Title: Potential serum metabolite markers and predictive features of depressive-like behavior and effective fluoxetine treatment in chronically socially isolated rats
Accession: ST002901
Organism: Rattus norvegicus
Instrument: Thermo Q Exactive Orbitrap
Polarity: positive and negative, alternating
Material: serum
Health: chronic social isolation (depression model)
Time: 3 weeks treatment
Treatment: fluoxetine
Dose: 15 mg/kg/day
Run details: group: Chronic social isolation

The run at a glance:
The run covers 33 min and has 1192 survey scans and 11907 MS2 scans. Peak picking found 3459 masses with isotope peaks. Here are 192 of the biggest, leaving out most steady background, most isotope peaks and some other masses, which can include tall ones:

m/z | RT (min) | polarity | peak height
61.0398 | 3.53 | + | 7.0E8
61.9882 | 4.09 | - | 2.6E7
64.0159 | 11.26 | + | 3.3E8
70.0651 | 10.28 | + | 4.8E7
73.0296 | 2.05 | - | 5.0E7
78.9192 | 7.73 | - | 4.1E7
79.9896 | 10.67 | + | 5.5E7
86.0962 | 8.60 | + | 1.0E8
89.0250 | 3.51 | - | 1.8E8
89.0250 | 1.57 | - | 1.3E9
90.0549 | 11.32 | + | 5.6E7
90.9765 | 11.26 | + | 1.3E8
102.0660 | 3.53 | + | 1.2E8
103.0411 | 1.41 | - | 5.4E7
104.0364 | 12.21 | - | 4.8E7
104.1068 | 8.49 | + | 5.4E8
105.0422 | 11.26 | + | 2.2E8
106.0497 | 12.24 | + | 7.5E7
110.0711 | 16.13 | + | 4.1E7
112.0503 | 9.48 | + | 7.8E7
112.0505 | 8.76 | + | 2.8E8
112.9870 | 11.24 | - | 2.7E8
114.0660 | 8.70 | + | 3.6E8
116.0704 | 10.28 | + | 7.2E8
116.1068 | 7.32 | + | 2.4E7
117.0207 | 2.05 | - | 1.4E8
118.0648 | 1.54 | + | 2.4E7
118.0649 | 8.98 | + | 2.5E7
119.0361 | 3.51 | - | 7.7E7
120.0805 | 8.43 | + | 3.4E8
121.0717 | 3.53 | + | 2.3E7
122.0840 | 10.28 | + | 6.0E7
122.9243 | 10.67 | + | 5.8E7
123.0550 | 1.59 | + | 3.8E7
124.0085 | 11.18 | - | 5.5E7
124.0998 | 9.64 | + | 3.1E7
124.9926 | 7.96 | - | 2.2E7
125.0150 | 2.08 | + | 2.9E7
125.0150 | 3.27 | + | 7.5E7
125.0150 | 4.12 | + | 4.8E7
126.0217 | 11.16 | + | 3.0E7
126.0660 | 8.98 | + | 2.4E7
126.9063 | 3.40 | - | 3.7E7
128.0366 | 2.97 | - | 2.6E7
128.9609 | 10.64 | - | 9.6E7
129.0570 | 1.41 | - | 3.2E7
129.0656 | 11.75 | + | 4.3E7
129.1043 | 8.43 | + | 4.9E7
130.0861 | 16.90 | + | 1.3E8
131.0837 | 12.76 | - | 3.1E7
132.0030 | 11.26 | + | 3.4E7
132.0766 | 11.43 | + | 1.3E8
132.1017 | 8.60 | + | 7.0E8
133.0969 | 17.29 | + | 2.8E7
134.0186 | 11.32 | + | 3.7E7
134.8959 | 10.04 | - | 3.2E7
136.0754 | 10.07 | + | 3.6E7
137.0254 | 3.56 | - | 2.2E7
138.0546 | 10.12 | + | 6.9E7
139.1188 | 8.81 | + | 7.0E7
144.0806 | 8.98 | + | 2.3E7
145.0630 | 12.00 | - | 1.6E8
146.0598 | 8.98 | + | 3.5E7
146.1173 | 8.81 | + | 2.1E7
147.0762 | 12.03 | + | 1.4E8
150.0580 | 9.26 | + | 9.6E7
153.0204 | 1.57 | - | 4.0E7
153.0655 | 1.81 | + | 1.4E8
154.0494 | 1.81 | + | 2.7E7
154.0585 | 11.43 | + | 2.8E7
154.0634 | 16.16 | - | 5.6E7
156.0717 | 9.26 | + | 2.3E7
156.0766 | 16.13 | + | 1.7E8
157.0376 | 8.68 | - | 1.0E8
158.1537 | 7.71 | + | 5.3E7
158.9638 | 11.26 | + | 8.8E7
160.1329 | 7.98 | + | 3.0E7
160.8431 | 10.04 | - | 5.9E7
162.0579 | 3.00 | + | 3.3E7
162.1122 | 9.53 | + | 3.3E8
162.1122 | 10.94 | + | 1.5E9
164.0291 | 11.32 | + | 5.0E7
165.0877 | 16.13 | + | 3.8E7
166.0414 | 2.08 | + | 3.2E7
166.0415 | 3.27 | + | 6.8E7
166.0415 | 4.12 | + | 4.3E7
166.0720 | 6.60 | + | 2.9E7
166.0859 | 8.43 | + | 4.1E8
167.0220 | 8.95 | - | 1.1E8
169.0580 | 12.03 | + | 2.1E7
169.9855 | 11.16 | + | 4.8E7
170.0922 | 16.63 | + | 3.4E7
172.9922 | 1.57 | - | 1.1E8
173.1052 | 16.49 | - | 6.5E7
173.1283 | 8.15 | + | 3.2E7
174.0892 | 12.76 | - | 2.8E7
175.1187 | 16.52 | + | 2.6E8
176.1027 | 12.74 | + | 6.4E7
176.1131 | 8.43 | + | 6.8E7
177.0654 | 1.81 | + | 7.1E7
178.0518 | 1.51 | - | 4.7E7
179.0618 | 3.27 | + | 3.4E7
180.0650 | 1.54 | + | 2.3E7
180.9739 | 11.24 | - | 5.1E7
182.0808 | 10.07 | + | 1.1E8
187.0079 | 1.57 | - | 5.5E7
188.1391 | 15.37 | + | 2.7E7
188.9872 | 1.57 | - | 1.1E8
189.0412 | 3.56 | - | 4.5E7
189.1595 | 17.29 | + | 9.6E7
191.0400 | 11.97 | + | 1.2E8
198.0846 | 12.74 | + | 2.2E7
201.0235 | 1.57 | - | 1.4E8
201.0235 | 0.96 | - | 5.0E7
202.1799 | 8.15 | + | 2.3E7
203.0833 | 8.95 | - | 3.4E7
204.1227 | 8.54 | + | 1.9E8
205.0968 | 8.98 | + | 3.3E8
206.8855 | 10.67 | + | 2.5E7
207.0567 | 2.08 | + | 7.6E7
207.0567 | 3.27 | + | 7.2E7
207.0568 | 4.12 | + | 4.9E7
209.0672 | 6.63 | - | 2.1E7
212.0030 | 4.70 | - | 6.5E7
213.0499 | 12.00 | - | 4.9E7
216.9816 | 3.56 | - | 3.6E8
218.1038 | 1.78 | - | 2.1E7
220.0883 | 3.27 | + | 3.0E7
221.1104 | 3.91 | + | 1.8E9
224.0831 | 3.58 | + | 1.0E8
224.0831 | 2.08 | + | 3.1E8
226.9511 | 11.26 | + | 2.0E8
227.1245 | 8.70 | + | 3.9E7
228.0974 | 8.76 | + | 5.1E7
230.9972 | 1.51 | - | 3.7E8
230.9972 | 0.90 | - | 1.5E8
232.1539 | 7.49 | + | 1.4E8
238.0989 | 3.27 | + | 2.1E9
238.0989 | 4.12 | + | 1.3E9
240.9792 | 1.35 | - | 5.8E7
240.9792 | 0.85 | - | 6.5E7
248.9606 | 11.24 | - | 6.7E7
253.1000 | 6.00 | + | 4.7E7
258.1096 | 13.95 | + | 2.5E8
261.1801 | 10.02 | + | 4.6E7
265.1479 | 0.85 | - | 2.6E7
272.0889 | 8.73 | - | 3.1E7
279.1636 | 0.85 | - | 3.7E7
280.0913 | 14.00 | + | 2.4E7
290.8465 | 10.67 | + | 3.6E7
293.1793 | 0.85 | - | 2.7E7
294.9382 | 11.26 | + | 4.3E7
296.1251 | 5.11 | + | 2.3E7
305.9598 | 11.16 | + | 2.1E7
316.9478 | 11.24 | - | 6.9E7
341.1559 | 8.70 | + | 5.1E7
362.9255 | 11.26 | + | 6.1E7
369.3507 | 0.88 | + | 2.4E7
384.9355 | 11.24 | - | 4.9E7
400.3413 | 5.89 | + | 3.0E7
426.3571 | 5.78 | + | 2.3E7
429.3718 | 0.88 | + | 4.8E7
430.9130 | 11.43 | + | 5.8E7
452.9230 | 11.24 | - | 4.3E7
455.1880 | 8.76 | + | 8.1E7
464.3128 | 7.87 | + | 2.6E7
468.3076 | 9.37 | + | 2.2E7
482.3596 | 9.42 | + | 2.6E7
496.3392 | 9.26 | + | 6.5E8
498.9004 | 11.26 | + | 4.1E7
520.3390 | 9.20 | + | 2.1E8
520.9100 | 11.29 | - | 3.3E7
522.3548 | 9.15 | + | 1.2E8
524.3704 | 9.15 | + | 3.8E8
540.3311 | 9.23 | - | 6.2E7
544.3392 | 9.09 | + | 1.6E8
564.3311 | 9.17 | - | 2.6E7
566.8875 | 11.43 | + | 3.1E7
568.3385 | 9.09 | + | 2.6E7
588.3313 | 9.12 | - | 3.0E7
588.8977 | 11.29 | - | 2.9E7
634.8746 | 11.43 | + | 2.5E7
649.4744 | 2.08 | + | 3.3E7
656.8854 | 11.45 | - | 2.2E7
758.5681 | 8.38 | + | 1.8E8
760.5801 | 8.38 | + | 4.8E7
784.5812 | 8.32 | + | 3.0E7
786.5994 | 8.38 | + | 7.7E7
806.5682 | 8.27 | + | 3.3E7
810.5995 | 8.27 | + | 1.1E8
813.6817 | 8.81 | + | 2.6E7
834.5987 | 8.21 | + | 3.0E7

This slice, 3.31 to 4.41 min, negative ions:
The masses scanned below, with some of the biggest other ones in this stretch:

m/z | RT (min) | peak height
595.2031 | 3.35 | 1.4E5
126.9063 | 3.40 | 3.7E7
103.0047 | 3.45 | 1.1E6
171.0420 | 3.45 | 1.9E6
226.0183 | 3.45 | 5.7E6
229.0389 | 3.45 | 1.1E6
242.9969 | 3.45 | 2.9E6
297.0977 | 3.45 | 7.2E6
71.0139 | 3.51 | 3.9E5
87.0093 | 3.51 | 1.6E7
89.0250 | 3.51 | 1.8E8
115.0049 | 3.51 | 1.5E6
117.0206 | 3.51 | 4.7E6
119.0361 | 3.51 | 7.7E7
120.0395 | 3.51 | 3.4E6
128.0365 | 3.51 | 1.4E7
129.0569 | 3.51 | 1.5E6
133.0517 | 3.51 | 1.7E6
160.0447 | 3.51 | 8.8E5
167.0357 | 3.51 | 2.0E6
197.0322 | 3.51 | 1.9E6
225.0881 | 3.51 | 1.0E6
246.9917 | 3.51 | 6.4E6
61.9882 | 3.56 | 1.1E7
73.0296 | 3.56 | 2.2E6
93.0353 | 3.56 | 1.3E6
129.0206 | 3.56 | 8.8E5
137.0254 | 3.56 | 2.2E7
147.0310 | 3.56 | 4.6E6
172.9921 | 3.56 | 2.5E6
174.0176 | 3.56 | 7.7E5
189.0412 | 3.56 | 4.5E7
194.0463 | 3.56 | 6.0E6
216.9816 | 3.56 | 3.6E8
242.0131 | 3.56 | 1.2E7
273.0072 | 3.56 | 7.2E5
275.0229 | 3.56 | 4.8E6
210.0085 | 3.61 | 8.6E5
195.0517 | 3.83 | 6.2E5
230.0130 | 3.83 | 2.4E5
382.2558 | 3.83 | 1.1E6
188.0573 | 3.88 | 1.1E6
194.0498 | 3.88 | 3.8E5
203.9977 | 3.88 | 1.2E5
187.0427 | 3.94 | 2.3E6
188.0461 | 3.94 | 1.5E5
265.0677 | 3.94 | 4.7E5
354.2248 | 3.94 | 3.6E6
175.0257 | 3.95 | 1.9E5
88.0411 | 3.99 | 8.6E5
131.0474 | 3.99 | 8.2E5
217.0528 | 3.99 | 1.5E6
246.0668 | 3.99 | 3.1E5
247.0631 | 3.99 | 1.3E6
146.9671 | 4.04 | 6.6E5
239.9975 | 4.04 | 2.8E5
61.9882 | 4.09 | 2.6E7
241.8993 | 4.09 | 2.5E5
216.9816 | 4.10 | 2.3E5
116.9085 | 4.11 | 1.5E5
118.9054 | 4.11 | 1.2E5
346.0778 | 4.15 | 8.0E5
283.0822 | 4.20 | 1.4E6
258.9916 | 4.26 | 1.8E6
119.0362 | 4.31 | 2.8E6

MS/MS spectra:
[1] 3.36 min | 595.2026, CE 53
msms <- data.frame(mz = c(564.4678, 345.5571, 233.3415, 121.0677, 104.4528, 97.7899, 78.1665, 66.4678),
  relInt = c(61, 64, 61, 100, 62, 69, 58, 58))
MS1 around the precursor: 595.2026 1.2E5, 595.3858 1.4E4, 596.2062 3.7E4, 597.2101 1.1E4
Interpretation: Tentative composition C28H35O14-. Another ion of the same compound would help confirm this. Some main peaks are unassigned, so the spectrum may be mixed.

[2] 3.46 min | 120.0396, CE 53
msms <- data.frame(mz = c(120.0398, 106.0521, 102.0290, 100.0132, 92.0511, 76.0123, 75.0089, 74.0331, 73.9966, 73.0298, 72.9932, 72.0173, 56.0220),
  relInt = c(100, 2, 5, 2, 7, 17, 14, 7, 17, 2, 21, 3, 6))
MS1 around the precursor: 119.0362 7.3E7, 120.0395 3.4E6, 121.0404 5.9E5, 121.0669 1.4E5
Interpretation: Mass differences fit H2O to 102.0290. No confident formula. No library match.

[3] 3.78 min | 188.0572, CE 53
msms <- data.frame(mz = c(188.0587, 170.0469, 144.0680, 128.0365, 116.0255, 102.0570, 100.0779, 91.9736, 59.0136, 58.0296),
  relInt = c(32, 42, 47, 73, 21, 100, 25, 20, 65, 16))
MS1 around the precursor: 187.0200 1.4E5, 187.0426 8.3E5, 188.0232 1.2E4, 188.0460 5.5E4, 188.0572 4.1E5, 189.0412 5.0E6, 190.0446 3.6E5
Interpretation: Mass differences fit H2O to 170.0469, CO2 to 144.0680, C2H4O2 to 128.0365, C3H2O3 to 102.0570. No confident formula. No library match.

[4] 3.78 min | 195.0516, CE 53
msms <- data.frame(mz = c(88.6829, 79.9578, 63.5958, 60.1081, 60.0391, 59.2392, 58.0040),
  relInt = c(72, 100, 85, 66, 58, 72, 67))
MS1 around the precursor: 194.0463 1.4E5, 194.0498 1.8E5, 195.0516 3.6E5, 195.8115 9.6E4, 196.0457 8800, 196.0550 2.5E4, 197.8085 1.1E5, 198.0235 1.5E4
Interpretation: Tentative composition C6H12NO4S-. What was isolated is the M+1 isotope of that ion.

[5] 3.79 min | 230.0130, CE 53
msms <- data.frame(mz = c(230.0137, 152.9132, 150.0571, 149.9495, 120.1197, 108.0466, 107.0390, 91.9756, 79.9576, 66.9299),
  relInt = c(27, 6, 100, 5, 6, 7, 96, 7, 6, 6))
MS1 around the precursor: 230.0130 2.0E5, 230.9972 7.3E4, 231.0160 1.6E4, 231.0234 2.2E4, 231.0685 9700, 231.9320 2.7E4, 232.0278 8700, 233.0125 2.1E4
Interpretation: [M-H]- of C8H9NO5S, probably Paracetamol sulfate, CC(=O)Nc1ccc(OS(=O)(=O)O)cc1. A better scan would help confirm this.
Structure candidates for C8H9NO5S [M-H]-, most likely first: Paracetamol sulfate, CC(=O)Nc1ccc(OS(=O)(=O)O)cc1 (87%); other (13%)
Fragment ions: 230.0137: precursor; 150.0571: C8H8NO2- (piece *Oc1ccc(NC(C)=O)cc1); 108.0466: C6H6NO-

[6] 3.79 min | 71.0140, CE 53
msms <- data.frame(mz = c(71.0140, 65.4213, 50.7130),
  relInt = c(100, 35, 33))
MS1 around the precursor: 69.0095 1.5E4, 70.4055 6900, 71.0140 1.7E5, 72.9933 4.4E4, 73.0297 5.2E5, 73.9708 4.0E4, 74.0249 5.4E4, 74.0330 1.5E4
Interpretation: Tentative composition C3H3O2-. Another ion of the same compound would help confirm this.

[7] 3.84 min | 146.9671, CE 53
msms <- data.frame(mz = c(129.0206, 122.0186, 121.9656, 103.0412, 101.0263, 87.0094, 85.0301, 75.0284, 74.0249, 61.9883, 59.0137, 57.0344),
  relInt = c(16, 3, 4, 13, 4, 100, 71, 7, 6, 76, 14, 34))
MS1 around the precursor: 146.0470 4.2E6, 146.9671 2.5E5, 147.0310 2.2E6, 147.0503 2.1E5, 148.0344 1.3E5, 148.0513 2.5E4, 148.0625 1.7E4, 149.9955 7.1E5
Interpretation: No confident formula. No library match. The spectrum may be mixed.

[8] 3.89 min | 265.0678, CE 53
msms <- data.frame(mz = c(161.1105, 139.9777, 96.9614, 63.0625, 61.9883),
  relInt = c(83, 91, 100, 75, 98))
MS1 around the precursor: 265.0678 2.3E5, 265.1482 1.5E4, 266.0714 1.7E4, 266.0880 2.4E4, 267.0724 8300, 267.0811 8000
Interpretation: Tentative composition C8H13N2O8-. A better scan would help confirm this. Some main peaks are unassigned, so the spectrum may be mixed.

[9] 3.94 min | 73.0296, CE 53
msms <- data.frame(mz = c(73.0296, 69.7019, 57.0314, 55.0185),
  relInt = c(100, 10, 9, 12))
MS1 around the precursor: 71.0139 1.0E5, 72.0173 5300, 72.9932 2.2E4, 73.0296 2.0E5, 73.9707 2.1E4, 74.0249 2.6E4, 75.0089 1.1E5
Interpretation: Tentative composition C3H5O2-. A better scan would help confirm this.

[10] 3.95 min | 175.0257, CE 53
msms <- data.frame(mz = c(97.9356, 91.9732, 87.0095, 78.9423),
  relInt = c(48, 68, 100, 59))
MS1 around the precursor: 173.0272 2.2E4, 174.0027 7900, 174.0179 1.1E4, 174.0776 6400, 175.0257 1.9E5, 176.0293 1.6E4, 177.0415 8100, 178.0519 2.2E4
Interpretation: Reads as inorganic or metal-containing ion.

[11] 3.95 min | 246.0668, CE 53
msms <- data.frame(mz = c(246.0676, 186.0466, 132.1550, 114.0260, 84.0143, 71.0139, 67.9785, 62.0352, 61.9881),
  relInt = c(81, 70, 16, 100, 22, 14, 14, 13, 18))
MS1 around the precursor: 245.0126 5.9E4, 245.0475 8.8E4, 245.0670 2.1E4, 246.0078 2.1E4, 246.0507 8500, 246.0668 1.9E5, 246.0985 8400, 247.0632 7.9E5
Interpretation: Mass differences fit C2H4O2 to 186.0466, C5H8O4 to 114.0260, C6H10O5 to 84.0143. No confident formula. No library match.

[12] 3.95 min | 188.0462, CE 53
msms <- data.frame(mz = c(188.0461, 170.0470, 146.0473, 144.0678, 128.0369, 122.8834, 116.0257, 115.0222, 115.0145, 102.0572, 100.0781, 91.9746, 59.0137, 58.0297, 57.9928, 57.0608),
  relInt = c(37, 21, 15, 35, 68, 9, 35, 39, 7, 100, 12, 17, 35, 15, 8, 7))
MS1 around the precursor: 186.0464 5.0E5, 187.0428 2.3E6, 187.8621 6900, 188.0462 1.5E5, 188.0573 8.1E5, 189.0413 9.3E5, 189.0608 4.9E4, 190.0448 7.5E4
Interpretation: Tentative composition C8H11O3S-. What was isolated is the M+1 isotope of that ion. The spectrum may be mixed.

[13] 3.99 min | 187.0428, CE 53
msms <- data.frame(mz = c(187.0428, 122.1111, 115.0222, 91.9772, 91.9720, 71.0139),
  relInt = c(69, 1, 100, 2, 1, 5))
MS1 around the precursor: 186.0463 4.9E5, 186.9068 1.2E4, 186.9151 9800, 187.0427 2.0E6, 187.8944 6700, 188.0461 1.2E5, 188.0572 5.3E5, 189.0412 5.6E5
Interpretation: Ion C8H11O3S-, likely [M-H]- of C8H12O3S; structure open. A better scan would help confirm this.
Fragment ions: 187.0428: precursor; 115.0222: C5H7OS-; 71.0139: C3H3O2-

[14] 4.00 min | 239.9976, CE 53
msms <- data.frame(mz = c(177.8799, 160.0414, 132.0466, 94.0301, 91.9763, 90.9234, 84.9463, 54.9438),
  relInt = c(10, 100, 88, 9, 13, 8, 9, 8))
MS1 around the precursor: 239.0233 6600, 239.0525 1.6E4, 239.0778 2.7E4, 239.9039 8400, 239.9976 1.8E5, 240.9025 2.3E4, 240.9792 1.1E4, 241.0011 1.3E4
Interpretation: Tentative composition C9H6NO5S-.
Fragment ions: 160.0414: C9H6NO2-; 132.0466: C8H6NO-; 94.0301: C5H4NO-

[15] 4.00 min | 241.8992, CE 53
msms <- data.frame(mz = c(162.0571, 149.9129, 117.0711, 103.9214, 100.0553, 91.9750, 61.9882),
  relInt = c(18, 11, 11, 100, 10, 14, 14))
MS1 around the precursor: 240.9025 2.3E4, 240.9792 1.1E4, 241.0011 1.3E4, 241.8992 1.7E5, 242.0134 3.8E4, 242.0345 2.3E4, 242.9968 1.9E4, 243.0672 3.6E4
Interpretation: Reads as inorganic or metal-containing ion.

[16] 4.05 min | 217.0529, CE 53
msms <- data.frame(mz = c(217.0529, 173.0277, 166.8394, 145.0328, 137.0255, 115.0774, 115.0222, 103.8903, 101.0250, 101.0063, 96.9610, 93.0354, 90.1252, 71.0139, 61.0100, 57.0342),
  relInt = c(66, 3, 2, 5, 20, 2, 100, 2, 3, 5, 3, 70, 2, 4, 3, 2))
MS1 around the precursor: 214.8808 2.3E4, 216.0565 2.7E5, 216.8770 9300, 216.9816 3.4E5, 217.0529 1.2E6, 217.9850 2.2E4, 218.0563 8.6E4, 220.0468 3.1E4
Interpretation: Tentative formulas, best first: C9H13O4S-, score 0.44. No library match.

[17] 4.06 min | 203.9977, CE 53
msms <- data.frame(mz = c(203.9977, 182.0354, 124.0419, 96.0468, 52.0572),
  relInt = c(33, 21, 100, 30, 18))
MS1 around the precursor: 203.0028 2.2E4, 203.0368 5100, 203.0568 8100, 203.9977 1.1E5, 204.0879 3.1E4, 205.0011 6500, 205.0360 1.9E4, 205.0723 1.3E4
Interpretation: Tentative composition C6H6NO5S-. A better scan would help confirm this. Some main peaks are unassigned, so the spectrum may be mixed.

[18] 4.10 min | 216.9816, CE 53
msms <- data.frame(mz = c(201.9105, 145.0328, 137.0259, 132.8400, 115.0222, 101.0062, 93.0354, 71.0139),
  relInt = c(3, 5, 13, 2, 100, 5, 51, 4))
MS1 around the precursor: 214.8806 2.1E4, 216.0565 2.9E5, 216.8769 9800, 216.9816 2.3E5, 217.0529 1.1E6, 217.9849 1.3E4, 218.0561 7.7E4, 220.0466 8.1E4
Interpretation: Tentative composition C7H5O6S-. The spectrum may be mixed.

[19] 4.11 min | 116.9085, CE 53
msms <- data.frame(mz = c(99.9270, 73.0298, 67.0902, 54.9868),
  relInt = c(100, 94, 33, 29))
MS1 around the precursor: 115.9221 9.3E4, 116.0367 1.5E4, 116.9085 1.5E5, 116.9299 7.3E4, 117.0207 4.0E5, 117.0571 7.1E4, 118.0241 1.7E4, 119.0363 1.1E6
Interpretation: Reads as inorganic or metal-containing ion. A better scan would help confirm this. The spectrum may be mixed.

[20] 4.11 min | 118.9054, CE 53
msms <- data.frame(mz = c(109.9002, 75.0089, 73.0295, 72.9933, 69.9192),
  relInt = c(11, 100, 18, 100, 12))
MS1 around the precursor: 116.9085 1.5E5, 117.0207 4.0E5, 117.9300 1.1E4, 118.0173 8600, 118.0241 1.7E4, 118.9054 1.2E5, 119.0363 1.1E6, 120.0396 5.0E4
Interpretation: No confident formula. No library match. The spectrum may be mixed.

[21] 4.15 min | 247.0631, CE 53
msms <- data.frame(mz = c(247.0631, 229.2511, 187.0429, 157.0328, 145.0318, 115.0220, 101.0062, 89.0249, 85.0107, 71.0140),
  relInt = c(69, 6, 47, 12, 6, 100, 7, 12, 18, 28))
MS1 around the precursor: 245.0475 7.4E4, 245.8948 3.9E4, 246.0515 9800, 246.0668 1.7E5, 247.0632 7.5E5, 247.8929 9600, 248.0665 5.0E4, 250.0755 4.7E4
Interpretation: Mass differences fit C2H4O2 to 187.0429, C5H8O4 to 115.0220, C6H10O5 to 85.0107. No confident formula. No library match.

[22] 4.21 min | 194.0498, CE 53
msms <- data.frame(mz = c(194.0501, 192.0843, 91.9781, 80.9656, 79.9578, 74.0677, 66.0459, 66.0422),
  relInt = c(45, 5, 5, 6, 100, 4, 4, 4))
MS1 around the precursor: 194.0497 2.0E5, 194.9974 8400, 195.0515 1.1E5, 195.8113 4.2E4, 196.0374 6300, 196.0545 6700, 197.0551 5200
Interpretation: Reads as inorganic or metal-containing ion.

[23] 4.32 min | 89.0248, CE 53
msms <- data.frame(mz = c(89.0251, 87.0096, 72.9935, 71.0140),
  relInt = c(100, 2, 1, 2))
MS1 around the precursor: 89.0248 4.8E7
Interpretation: Ion C3H5O3-, likely [M-H]- of C3H6O3; structure open.
Structure candidates for C3H6O3 [M-H]-, most likely first: Lactic acid, CC(O)C(=O)O (12%); 1,1-dihydroxypropan-2-one, CC(=O)C(O)O (8%); Dihydroxyacetone, O=C(CO)CO (6%); prop-2-ene-1,1,2-triol, C=C(O)C(O)O (5%); 3,3-dihydroxypropanal, O=CCC(O)O (4%); other (65%)
Fragment ions: 89.0251: precursor; 72.9935: C2HO3-; 71.0140: C3H3O2-

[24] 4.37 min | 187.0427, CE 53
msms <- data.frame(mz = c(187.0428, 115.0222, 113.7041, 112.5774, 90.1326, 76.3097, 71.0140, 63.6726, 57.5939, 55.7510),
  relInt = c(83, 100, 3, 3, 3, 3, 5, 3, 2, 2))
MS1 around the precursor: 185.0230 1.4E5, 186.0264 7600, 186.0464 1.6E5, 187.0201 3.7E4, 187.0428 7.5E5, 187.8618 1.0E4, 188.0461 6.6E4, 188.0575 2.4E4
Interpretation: Tentative composition C8H11O3S-. A better scan would help confirm this.
Fragment ions: 187.0428: precursor; 115.0222: C5H7OS-; 71.0140: C3H3O2-

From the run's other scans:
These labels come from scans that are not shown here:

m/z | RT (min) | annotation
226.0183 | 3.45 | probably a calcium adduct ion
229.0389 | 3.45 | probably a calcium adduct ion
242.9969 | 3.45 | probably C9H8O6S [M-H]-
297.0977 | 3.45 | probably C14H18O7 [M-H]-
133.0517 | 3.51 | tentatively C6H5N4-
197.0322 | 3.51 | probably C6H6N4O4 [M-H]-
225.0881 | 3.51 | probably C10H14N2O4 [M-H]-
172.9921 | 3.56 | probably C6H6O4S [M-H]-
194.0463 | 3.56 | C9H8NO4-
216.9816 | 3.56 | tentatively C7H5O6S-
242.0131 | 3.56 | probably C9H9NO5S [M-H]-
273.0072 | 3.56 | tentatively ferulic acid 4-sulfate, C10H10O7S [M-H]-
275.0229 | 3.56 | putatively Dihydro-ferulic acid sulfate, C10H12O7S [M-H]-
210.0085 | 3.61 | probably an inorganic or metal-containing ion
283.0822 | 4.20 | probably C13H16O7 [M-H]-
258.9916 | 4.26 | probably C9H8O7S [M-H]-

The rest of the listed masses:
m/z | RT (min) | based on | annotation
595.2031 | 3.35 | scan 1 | tentatively C28H35O14- (the spectrum may be mixed)
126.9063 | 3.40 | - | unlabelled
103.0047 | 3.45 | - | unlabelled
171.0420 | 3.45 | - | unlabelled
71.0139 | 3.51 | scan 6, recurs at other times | tentatively C3H3O2- (perhaps background, or a peak's tail)
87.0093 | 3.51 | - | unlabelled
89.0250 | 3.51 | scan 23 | probably C3H6O3 [M-H]-
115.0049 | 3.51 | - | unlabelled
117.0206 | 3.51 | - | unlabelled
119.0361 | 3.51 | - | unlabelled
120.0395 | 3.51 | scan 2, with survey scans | probably an isotope peak of 119.0361
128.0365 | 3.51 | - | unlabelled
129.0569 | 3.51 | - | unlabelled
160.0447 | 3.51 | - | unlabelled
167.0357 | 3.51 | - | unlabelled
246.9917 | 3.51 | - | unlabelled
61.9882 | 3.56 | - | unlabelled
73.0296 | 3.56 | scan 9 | tentatively C3H5O2-
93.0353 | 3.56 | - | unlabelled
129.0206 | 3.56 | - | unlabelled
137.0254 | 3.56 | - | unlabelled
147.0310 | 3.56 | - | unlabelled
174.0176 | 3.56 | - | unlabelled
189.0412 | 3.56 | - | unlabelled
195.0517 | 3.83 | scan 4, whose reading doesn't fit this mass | unlabelled
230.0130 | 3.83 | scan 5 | likely Paracetamol sulfate, C8H9NO5S [M-H]-
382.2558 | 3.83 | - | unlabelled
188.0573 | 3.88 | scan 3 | unlabelled
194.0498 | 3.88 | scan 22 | probably an inorganic or metal-containing ion
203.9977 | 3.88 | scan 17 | tentatively C6H6NO5S- (the spectrum may be mixed)
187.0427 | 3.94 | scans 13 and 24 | probably C8H12O3S [M-H]-
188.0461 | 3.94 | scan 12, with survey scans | probably an isotope peak of 187.0427
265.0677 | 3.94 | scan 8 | tentatively C8H13N2O8- (the spectrum may be mixed)
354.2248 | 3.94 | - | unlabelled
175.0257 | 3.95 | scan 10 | probably an inorganic or metal-containing ion
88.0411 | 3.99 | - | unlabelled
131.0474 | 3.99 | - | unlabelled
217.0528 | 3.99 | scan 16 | unlabelled
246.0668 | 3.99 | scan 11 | unlabelled
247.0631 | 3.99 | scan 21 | unlabelled
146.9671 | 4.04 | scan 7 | unlabelled
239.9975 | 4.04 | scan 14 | tentatively C9H6NO5S-
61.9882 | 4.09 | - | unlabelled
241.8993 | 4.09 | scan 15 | probably an inorganic or metal-containing ion
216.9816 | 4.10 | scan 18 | tentatively C7H5O6S- (the spectrum may be mixed)
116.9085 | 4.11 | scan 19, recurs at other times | probably an inorganic or metal-containing ion (perhaps background, or a peak's tail)
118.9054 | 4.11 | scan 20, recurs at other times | unlabelled (perhaps background, or a peak's tail)
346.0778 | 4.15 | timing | probably [M+NO3]- of the molecule that gives 283.0822 (C13H16O7)
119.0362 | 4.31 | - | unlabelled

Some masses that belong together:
- At 4.20 min, 2 masses probably come from one molecule, C13H16O7: 283.0822 [M-H]- and 346.0778 [M+NO3]-.